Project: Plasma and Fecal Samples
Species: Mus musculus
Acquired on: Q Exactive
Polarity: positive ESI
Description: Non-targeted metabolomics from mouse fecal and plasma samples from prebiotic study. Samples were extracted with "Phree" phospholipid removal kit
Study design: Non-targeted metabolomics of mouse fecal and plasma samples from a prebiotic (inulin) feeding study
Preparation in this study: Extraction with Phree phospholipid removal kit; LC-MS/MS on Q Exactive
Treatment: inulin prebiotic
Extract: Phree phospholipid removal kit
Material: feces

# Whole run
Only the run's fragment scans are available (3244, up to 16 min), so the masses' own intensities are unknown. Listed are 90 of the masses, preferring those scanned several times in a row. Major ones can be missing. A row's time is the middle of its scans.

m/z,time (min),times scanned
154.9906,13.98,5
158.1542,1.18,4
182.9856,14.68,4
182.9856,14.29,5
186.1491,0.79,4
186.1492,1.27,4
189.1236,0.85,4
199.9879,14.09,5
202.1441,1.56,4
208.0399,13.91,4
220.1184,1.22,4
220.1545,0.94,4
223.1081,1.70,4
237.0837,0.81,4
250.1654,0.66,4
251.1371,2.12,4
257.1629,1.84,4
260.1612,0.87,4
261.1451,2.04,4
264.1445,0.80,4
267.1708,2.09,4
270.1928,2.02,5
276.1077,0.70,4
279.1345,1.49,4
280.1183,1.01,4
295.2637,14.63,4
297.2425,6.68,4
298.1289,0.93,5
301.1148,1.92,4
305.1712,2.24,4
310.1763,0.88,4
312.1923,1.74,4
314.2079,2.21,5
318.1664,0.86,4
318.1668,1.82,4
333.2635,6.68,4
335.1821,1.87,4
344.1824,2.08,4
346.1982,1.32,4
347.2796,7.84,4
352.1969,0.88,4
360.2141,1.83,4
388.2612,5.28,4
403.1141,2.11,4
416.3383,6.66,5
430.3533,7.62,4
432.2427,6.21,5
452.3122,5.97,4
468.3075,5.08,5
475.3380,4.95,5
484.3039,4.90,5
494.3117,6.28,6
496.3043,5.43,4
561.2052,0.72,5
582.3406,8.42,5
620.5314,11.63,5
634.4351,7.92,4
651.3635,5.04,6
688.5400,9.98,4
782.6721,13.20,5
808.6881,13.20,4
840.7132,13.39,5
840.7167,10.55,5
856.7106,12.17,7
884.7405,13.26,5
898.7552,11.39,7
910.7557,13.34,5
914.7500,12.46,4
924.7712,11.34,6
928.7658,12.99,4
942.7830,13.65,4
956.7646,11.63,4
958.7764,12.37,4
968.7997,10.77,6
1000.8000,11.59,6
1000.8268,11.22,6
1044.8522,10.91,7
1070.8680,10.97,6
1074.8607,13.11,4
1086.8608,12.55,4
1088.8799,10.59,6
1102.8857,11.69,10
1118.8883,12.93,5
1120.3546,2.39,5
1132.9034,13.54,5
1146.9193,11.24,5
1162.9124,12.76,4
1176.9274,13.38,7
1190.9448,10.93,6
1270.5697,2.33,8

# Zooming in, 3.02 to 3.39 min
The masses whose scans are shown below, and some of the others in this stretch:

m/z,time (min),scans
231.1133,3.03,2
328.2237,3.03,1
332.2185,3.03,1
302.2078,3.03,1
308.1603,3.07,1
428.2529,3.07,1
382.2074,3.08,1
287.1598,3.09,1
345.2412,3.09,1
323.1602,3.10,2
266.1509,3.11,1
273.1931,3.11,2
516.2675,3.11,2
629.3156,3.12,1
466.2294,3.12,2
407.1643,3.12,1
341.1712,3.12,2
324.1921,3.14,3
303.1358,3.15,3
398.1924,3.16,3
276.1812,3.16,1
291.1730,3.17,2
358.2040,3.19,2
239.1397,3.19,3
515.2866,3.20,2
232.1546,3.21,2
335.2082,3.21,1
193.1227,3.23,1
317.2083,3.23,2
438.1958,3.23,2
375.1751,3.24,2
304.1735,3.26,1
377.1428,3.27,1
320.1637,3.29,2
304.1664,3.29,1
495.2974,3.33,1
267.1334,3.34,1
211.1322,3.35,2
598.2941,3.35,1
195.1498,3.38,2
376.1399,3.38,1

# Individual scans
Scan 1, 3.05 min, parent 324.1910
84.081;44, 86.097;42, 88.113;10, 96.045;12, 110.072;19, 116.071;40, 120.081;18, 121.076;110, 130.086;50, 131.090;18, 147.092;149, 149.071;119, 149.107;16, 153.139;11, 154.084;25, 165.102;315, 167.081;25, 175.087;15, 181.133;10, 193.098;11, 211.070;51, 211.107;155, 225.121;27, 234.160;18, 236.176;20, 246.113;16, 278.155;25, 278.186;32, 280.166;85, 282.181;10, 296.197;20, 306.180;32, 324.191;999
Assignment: C16H26N3O4+; most likely C16H25N3O4 as [M+H]+. No structure assigned. Estimated probability 0.79.
Assigned peaks: 84.081 = C5H10N+; 86.097 = C5H12N+; 110.072 = C5H8N3+; 116.071 = C5H10NO2+; 120.081 = C8H10N+; 121.076 = C7H9N2+; 130.086 = C6H12NO2+; 147.092 = C9H11N2+; 149.071 = C8H9N2O+; 149.107 = C9H13N2+; 165.102 = C9H13N2O+; 167.081 = C8H11N2O2+; 175.087 = C10H11N2O+; 234.160 = C13H20N3O+ (loss of C3H6O3); 236.176 = C13H22N3O+ (loss of C3H4O3); 246.113 = C14H16NO3+; 278.186 = C15H24N3O2+ (loss of CH2O2); 280.166 = C14H22N3O3+ (loss of C2H4O); 296.197 = C15H26N3O3+ (loss of CO); 306.180 = C16H24N3O3+ (loss of H2O); 324.191 = precursor

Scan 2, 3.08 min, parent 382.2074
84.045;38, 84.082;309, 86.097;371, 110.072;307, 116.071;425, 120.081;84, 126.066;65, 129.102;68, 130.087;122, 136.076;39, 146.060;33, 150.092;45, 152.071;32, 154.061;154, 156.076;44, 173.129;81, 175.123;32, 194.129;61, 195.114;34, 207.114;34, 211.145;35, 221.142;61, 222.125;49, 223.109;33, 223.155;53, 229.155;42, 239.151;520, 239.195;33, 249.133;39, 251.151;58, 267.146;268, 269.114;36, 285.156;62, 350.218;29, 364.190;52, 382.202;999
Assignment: Low-mass fragments fit 173.129 C8H17N2O2+, 154.061 C6H8N3O2+, 152.071 C8H10NO2+, 150.092 C9H12NO+, 136.076 C8H10NO+, 130.087 C6H12NO2+, 126.066 C5H8N3O+, 120.081 C8H10N+, 116.071 C5H10NO2+, 86.097 C5H12N+, 84.082 C5H10N+, 84.045 C4H6NO+. Often a marker: 120.081 (phenylalanine immonium), 86.097 (leucine or isoleucine immonium), 84.082 (lysine or pipecolate immonium); isomers are possible. Formula: undetermined. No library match.

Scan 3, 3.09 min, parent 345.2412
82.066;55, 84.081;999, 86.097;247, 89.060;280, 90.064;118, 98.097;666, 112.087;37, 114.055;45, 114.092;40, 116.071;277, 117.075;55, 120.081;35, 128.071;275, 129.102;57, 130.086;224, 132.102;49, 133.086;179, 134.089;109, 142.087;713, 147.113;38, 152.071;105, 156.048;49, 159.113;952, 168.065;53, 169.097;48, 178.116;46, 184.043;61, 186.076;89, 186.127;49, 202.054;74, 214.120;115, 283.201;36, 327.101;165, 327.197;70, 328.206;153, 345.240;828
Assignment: Low-mass fragments fit 142.087 C7H12NO2+, 133.086 C6H13O3+, 130.086 C6H12NO2+, 129.102 C6H13N2O+, 128.071 C6H10NO2+, 116.071 C5H10NO2+, 98.097 C6H12N+, 89.060 C4H9O2+, 86.097 C5H12N+, 84.081 C5H10N+, 82.066 C5H8N+. Often a marker: 133.086 (polyethylene glycol unit), 89.060 (polyethylene glycol unit), 86.097 (leucine or isoleucine immonium); isomers are possible. Formula: undetermined. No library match.

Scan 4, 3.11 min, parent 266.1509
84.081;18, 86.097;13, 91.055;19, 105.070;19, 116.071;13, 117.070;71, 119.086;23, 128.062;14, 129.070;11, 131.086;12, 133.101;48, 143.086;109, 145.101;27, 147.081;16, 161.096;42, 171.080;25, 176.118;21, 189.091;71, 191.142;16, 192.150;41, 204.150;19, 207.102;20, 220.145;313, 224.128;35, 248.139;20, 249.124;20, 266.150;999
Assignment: C13H20N3O3+; most likely C13H19N3O3 as [M+H]+. No structure assigned. Estimated probability 0.83.
Assigned peaks: 84.081 = C5H10N+; 86.097 = C5H12N+; 91.055 = C7H7+; 105.070 = C8H9+; 116.071 = C5H10NO2+; 117.070 = C9H9+; 119.086 = C9H11+; 133.101 = C10H13+; 143.086 = C11H11+; 145.101 = C11H13+; 147.081 = C10H11O+; 161.096 = C11H13O+; 171.080 = C12H11O+; 176.118 = C10H14N3+ (loss of C3H6O3); 189.091 = C12H13O2+ (loss of CH7N3O); 192.150 = C11H18N3+ (loss of C2H2O3); 204.150 = C12H18N3+ (loss of CH2O3); 207.102 = C12H15O3+ (loss of CH5N3); 220.145 = C12H18N3O+ (loss of CH2O2); 224.128 = C12H18NO3+ (loss of CH2N2); 248.139 = C13H18N3O2+ (loss of H2O); 249.124 = C13H17N2O3+ (loss of NH3); 266.150 = precursor

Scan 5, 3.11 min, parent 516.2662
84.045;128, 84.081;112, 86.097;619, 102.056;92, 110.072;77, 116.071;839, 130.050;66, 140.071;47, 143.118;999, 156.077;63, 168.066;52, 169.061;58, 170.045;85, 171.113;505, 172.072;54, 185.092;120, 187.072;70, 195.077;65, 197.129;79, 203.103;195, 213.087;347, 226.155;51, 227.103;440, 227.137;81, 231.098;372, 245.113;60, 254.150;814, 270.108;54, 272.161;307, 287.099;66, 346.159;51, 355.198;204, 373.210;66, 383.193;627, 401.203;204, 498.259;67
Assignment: Low-mass fragments fit 172.072 C6H10N3O3+, 169.061 C7H9N2O3+, 168.066 C8H10NO3+, 156.077 C6H10N3O2+, 143.118 C7H15N2O+, 130.050 C5H8NO3+, 116.071 C5H10NO2+, 110.072 C5H8N3+, 102.056 C4H8NO2+, 86.097 C5H12N+, 84.081 C5H10N+, 84.045 C4H6NO+. Often a marker: 86.097 (leucine or isoleucine immonium); isomers are possible. Ranked ion formulas (unconfirmed): C22H38N5O9+ 0.10. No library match.

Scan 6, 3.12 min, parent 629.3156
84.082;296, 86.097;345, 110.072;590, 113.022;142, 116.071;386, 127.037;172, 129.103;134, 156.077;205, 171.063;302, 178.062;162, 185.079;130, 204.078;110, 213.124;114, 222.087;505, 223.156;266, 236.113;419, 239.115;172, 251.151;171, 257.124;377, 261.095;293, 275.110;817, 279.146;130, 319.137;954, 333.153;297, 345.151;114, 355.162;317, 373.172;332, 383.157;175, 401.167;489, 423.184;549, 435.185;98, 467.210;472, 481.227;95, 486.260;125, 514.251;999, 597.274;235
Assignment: C27H45N6O11+; most likely C27H44N6O11 as [M+H]+. No structure assigned. A better scan would help confirm this. Estimated probability 0.84.
Assigned peaks: 84.082 = C5H10N+; 86.097 = C5H12N+; 110.072 = C5H8N3+; 116.071 = C5H10NO2+; 129.103 = C6H13N2O+; 156.077 = C6H10N3O2+; 178.062 = C8H8N3O2+; 204.078 = C10H10N3O2+; 213.124 = C10H17N2O3+; 222.087 = C10H12N3O3+; 223.156 = C11H19N4O+; 236.113 = C9H18NO6+; 239.115 = C10H15N4O3+; 251.151 = C12H19N4O2+; 261.095 = C7H13N6O5+; 275.110 = C8H15N6O5+; 401.167 = C16H25N4O8+; 423.184 = C14H27N6O9+; 435.185 = C15H27N6O9+; 467.210 = C16H31N6O10+; 481.227 = C17H33N6O10+; 486.260 = C26H36N3O6+; 514.251 = C22H36N5O9+
Candidates for C27H44N6O11 [M+H]+, with the chance of each: CCC(C)C(NC(=O)C(Cc1cnc[nH]1)NC(=O)C(NCC(=O)C(O)C(O)C(O)CO)C(C)O)C(=O)N1CCCC1C(=O)O (in silico) 0.12; not listed 0.88

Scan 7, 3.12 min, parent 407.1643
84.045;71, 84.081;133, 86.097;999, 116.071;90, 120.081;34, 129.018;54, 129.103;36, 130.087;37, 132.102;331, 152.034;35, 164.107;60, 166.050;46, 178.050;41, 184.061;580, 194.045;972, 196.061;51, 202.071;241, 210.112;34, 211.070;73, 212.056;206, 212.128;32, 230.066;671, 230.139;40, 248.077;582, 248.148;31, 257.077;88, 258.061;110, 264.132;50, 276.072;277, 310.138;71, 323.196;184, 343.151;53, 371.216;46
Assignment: Low-mass fragments fit 132.102 C6H14NO2+, 116.071 C5H10NO2+, 86.097 C5H12N+, 84.081 C5H10N+, 84.045 C4H6NO+. Often a marker: 86.097 (leucine or isoleucine immonium); isomers are possible. Ranked ion formulas (unconfirmed): C16H27N2O10+ 0.27. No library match.

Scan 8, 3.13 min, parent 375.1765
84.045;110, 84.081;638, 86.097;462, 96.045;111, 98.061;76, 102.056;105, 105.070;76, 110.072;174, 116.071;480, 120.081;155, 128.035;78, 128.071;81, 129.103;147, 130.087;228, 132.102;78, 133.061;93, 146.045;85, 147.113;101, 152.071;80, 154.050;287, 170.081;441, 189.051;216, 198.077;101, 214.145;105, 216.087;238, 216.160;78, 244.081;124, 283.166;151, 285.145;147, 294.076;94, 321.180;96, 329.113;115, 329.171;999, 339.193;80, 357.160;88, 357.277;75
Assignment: Composition C16H27N2O8+; not identified further. Estimated probability 0.97. Likely class: Carboxylic acids and derivatives.
Assigned peaks: 84.045 = C4H6NO+; 84.081 = C5H10N+; 86.097 = C5H12N+; 96.045 = C5H6NO+; 98.061 = C5H8NO+; 102.056 = C4H8NO2+; 105.070 = C8H9+; 116.071 = C5H10NO2+; 120.081 = C8H10N+; 128.035 = C5H6NO3+; 128.071 = C6H10NO2+; 129.103 = C6H13N2O+; 130.087 = C6H12NO2+; 132.102 = C6H14NO2+; 133.061 = C4H9N2O3+; 146.045 = C5H8NO4+; 147.113 = C6H15N2O2+; 152.071 = C8H10NO2+; 154.050 = C7H8NO3+; 170.081 = C8H12NO3+; 189.051 = C6H9N2O5+; 198.077 = C9H12NO4+; 214.145 = C11H20NO3+; 216.087 = C9H14NO5+; 216.160 = C11H22NO3+; 283.166 = C14H23N2O4+ (loss of C2H4O4); 285.145 = C13H21N2O5+ (loss of C3H6O3); 329.171 = C15H25N2O6+ (loss of CH2O2)

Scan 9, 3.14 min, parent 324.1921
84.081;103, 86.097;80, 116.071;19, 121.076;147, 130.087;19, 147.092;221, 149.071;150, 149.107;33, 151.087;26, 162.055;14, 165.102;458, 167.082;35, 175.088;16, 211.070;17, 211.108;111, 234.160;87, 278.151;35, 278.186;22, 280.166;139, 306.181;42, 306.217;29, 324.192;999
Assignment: C16H26N3O4+; most likely C16H25N3O4 as [M+H]+. No structure assigned. Estimated probability 0.79. Likely class: Carboxylic acids and derivatives.
Assigned peaks: 84.081 = C5H10N+; 86.097 = C5H12N+; 116.071 = C5H10NO2+; 121.076 = C7H9N2+; 130.087 = C6H12NO2+; 147.092 = C9H11N2+; 149.071 = C8H9N2O+; 149.107 = C9H13N2+; 151.087 = C8H11N2O+; 165.102 = C9H13N2O+; 167.082 = C8H11N2O2+; 211.108 = C10H15N2O3+; 234.160 = C13H20N3O+ (loss of C3H6O3); 278.151 = C14H20N3O3+ (loss of C2H6O); 278.186 = C15H24N3O2+ (loss of CH2O2); 280.166 = C14H22N3O3+ (loss of C2H4O); 306.181 = C16H24N3O3+ (loss of H2O); 324.192 = precursor

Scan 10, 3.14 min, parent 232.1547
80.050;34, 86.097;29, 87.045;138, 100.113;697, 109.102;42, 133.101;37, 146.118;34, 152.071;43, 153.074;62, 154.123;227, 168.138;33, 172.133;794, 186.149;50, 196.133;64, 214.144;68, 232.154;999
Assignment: Composition C11H22NO4+; not identified further. Estimated probability 0.99. Likely class: Carboxylic acids and derivatives.
Assigned peaks: 80.050 = C5H6N+; 87.045 = C4H7O2+; 100.113 = C6H14N+; 109.102 = C8H13+; 133.101 = C10H13+; 146.118 = C7H16NO2+ (loss of C4H6O2); 152.071 = C8H10NO2+; 154.123 = C9H16NO+ (loss of C2H6O3); 168.138 = C10H18NO+ (loss of CH2O2 + H2O); 172.133 = C9H18NO2+ (loss of C2H4O2); 186.149 = C10H20NO2+ (loss of CH2O2); 196.133 = C11H18NO2+ (loss of 2 H2O); 214.144 = C11H20NO3+ (loss of H2O); 232.154 = precursor

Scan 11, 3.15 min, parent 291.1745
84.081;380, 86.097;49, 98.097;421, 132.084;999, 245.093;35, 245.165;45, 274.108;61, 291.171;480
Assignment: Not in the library, but it fragments like Met-Leu (CSCCC(N)C(=O)NC(CC(C)C)C(=O)O) offset by +28.0313 = +C2H4. Likely C13H26N2O3S, observed as [M+H]+. The formula is firmer than the structure.
Assigned peaks: 84.081 = C5H10N+; 86.097 = C5H12N+; 98.097 = C6H12N+; 132.084 = C6H14NS+; 291.171 = precursor

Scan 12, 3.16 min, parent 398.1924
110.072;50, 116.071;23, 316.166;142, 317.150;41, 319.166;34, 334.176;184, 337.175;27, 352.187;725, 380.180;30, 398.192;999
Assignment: Ion formula probably C18H28N3O7+. Estimated probability 0.64.
Assigned peaks: 110.072 = C5H8N3+; 316.166 = C17H22N3O3+; 317.150 = C17H21N2O4+; 319.166 = C17H23N2O4+ (loss of CH5NO3); 334.176 = C17H24N3O4+ (loss of CH2O2 + H2O); 352.187 = C17H26N3O5+ (loss of CH2O2); 398.192 = precursor

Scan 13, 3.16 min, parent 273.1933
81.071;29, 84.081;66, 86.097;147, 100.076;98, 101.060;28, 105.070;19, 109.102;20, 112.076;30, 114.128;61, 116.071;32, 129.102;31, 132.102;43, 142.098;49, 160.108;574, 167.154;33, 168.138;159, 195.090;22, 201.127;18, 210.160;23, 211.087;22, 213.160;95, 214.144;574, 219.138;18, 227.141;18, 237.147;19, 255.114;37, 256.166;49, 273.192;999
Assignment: C12H25N4O3+; most likely C12H24N4O3 as [M+H]+. No structure assigned. Estimated probability 0.94. Likely class: Carboxylic acids and derivatives.
Assigned peaks: 81.071 = C6H9+; 84.081 = C5H10N+; 86.097 = C5H12N+; 100.076 = C5H10NO+; 101.060 = C5H9O2+; 112.076 = C6H10NO+; 114.128 = C7H16N+; 116.071 = C5H10NO2+; 129.102 = C6H13N2O+; 132.102 = C6H14NO2+; 142.098 = C6H12N3O+; 160.108 = C6H14N3O2+; 167.154 = C10H19N2+; 168.138 = C10H18NO+; 210.160 = C11H20N3O+ (loss of CH5NO2); 213.160 = C11H21N2O2+ (loss of CH4N2O); 214.144 = C11H20NO3+ (loss of CH5N3); 256.166 = C12H22N3O3+ (loss of NH3); 273.192 = precursor
Candidates for C12H24N4O3 [M+H]+, with the chance of each: CCC(C)C(NC(=O)CCCCNC(=N)N)C(=O)O (in silico) 0.18; CC(C)CC(NC(=O)CCCCNC(=N)N)C(=O)O (in silico) 0.04; not listed 0.78

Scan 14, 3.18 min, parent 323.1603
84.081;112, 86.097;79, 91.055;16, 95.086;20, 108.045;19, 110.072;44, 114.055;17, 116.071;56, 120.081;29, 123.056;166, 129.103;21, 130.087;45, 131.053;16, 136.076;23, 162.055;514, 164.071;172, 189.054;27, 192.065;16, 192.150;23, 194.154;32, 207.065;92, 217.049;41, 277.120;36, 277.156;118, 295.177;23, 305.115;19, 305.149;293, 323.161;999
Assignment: Ion formula probably C16H23N2O5+. Estimated probability 0.74.
Assigned peaks: 84.081 = C5H10N+; 86.097 = C5H12N+; 116.071 = C5H10NO2+; 120.081 = C8H10N+; 123.056 = C6H7N2O+; 129.103 = C6H13N2O+; 130.087 = C6H12NO2+; 136.076 = C8H10NO+; 162.055 = C9H8NO2+; 164.071 = C9H10NO2+; 189.054 = C11H9O3+; 194.154 = C12H20NO+; 207.065 = C11H11O4+; 277.120 = C14H17N2O4+ (loss of C2H6O); 277.156 = C15H21N2O3+ (loss of CH2O2); 305.149 = C16H21N2O4+ (loss of H2O); 323.161 = precursor

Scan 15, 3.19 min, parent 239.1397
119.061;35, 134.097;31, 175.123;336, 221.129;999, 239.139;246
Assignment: C12H19N2O3+; most likely C12H18N2O3 as [M+H]+. No structure assigned. Estimated probability 0.83.
Assigned peaks: 175.123 = C11H15N2+ (loss of CH2O2 + H2O); 221.129 = C12H17N2O2+ (loss of H2O); 239.139 = precursor

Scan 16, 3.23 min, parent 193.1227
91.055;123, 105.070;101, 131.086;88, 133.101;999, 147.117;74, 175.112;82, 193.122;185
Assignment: Composition C12H17O2+; not identified further. Estimated probability 1.00.
Assigned peaks: 91.055 = C7H7+; 105.070 = C8H9+ (loss of C4H8O2); 131.086 = C10H11+ (loss of C2H6O2); 133.101 = C10H13+ (loss of C2H4O2); 147.117 = C11H15+ (loss of CH2O2); 175.112 = C12H15O+ (loss of H2O); 193.122 = precursor

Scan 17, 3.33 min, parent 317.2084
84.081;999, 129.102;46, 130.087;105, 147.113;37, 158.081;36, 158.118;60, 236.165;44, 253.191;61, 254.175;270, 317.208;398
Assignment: C15H29N2O5+; most likely C15H28N2O5 as [M+H]+. No structure assigned. Estimated probability 0.98.
Assigned peaks: 84.081 = C5H10N+; 129.102 = C6H13N2O+; 130.087 = C6H12NO2+; 158.118 = C8H16NO2+; 236.165 = C14H22NO2+; 253.191 = C14H25N2O2+ (loss of CH2O2 + H2O); 254.175 = C14H24NO3+ (loss of CH5NO2); 317.208 = precursor
Candidates for C15H28N2O5 [M+H]+, with the chance of each: 9-[[(5S)-5-amino-5-carboxypentyl]amino]-9-oxononanoic acid, NC(CCCCNC(=O)CCCCCCCC(=O)O)C(=O)O 0.34; 9-[[(1S)-5-amino-1-carboxypentyl]amino]-9-oxononanoic acid, NCCCCC(NC(=O)CCCCCCCC(=O)O)C(=O)O (in silico) 0.13; not listed 0.53

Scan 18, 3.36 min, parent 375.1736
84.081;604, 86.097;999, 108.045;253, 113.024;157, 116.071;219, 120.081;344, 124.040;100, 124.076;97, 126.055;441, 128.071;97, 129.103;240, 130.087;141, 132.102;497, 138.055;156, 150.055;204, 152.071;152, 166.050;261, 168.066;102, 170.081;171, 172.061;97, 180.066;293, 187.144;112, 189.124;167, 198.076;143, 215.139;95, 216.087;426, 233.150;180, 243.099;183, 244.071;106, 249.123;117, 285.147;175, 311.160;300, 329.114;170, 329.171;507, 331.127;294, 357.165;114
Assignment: Neutral losses: H2O to 357.165. Low-mass fragments fit 152.071 C8H10NO2+, 138.055 C7H8NO2+, 132.102 C6H14NO2+, 130.087 C6H12NO2+, 129.103 C6H13N2O+, 128.071 C6H10NO2+, 126.055 C6H8NO2+, 124.076 C7H10NO+, 124.040 C6H6NO2+, 120.081 C8H10N+, 116.071 C5H10NO2+, 113.024 C5H5O3+, 108.045 C6H6NO+, 86.097 C5H12N+, 84.081 C5H10N+. Often a marker: 120.081 (phenylalanine immonium), 86.097 (leucine or isoleucine immonium), 84.081 (lysine or pipecolate immonium); isomers are possible. Formula: undetermined. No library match.

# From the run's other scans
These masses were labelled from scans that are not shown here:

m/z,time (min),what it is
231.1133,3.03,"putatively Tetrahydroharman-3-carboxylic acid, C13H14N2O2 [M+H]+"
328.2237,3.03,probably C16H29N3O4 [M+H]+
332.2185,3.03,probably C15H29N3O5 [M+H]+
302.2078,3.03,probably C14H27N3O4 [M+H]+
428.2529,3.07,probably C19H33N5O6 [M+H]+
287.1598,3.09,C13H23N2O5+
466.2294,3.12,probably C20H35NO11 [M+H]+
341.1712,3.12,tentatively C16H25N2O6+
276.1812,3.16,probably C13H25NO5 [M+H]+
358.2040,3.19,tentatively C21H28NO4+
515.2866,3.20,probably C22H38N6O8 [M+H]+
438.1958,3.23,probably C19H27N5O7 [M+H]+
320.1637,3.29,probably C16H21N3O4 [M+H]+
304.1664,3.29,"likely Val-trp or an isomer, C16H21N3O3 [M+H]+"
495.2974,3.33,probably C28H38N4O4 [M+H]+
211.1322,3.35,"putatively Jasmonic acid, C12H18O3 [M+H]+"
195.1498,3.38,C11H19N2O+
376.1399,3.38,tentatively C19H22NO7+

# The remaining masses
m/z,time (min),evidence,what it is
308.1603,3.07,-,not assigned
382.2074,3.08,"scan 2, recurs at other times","not assigned (perhaps background, or a peak's tail)"
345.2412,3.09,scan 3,not assigned
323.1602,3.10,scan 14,tentatively C16H23N2O5+
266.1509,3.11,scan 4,probably C13H19N3O3 [M+H]+
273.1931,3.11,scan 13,probably C12H24N4O3 [M+H]+
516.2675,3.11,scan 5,not assigned
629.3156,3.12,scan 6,probably C27H44N6O11 [M+H]+
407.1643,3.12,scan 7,not assigned
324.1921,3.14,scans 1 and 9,probably C16H25N3O4 [M+H]+
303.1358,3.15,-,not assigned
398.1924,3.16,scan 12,tentatively C18H28N3O7+
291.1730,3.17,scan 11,probably C13H26N2O3S [M+H]+
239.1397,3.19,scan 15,probably C12H18N2O3 [M+H]+
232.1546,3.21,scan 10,C11H22NO4+
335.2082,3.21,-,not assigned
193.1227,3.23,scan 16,C12H17O2+
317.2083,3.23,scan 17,probably C15H28N2O5 [M+H]+
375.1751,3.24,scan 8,C16H27N2O8+
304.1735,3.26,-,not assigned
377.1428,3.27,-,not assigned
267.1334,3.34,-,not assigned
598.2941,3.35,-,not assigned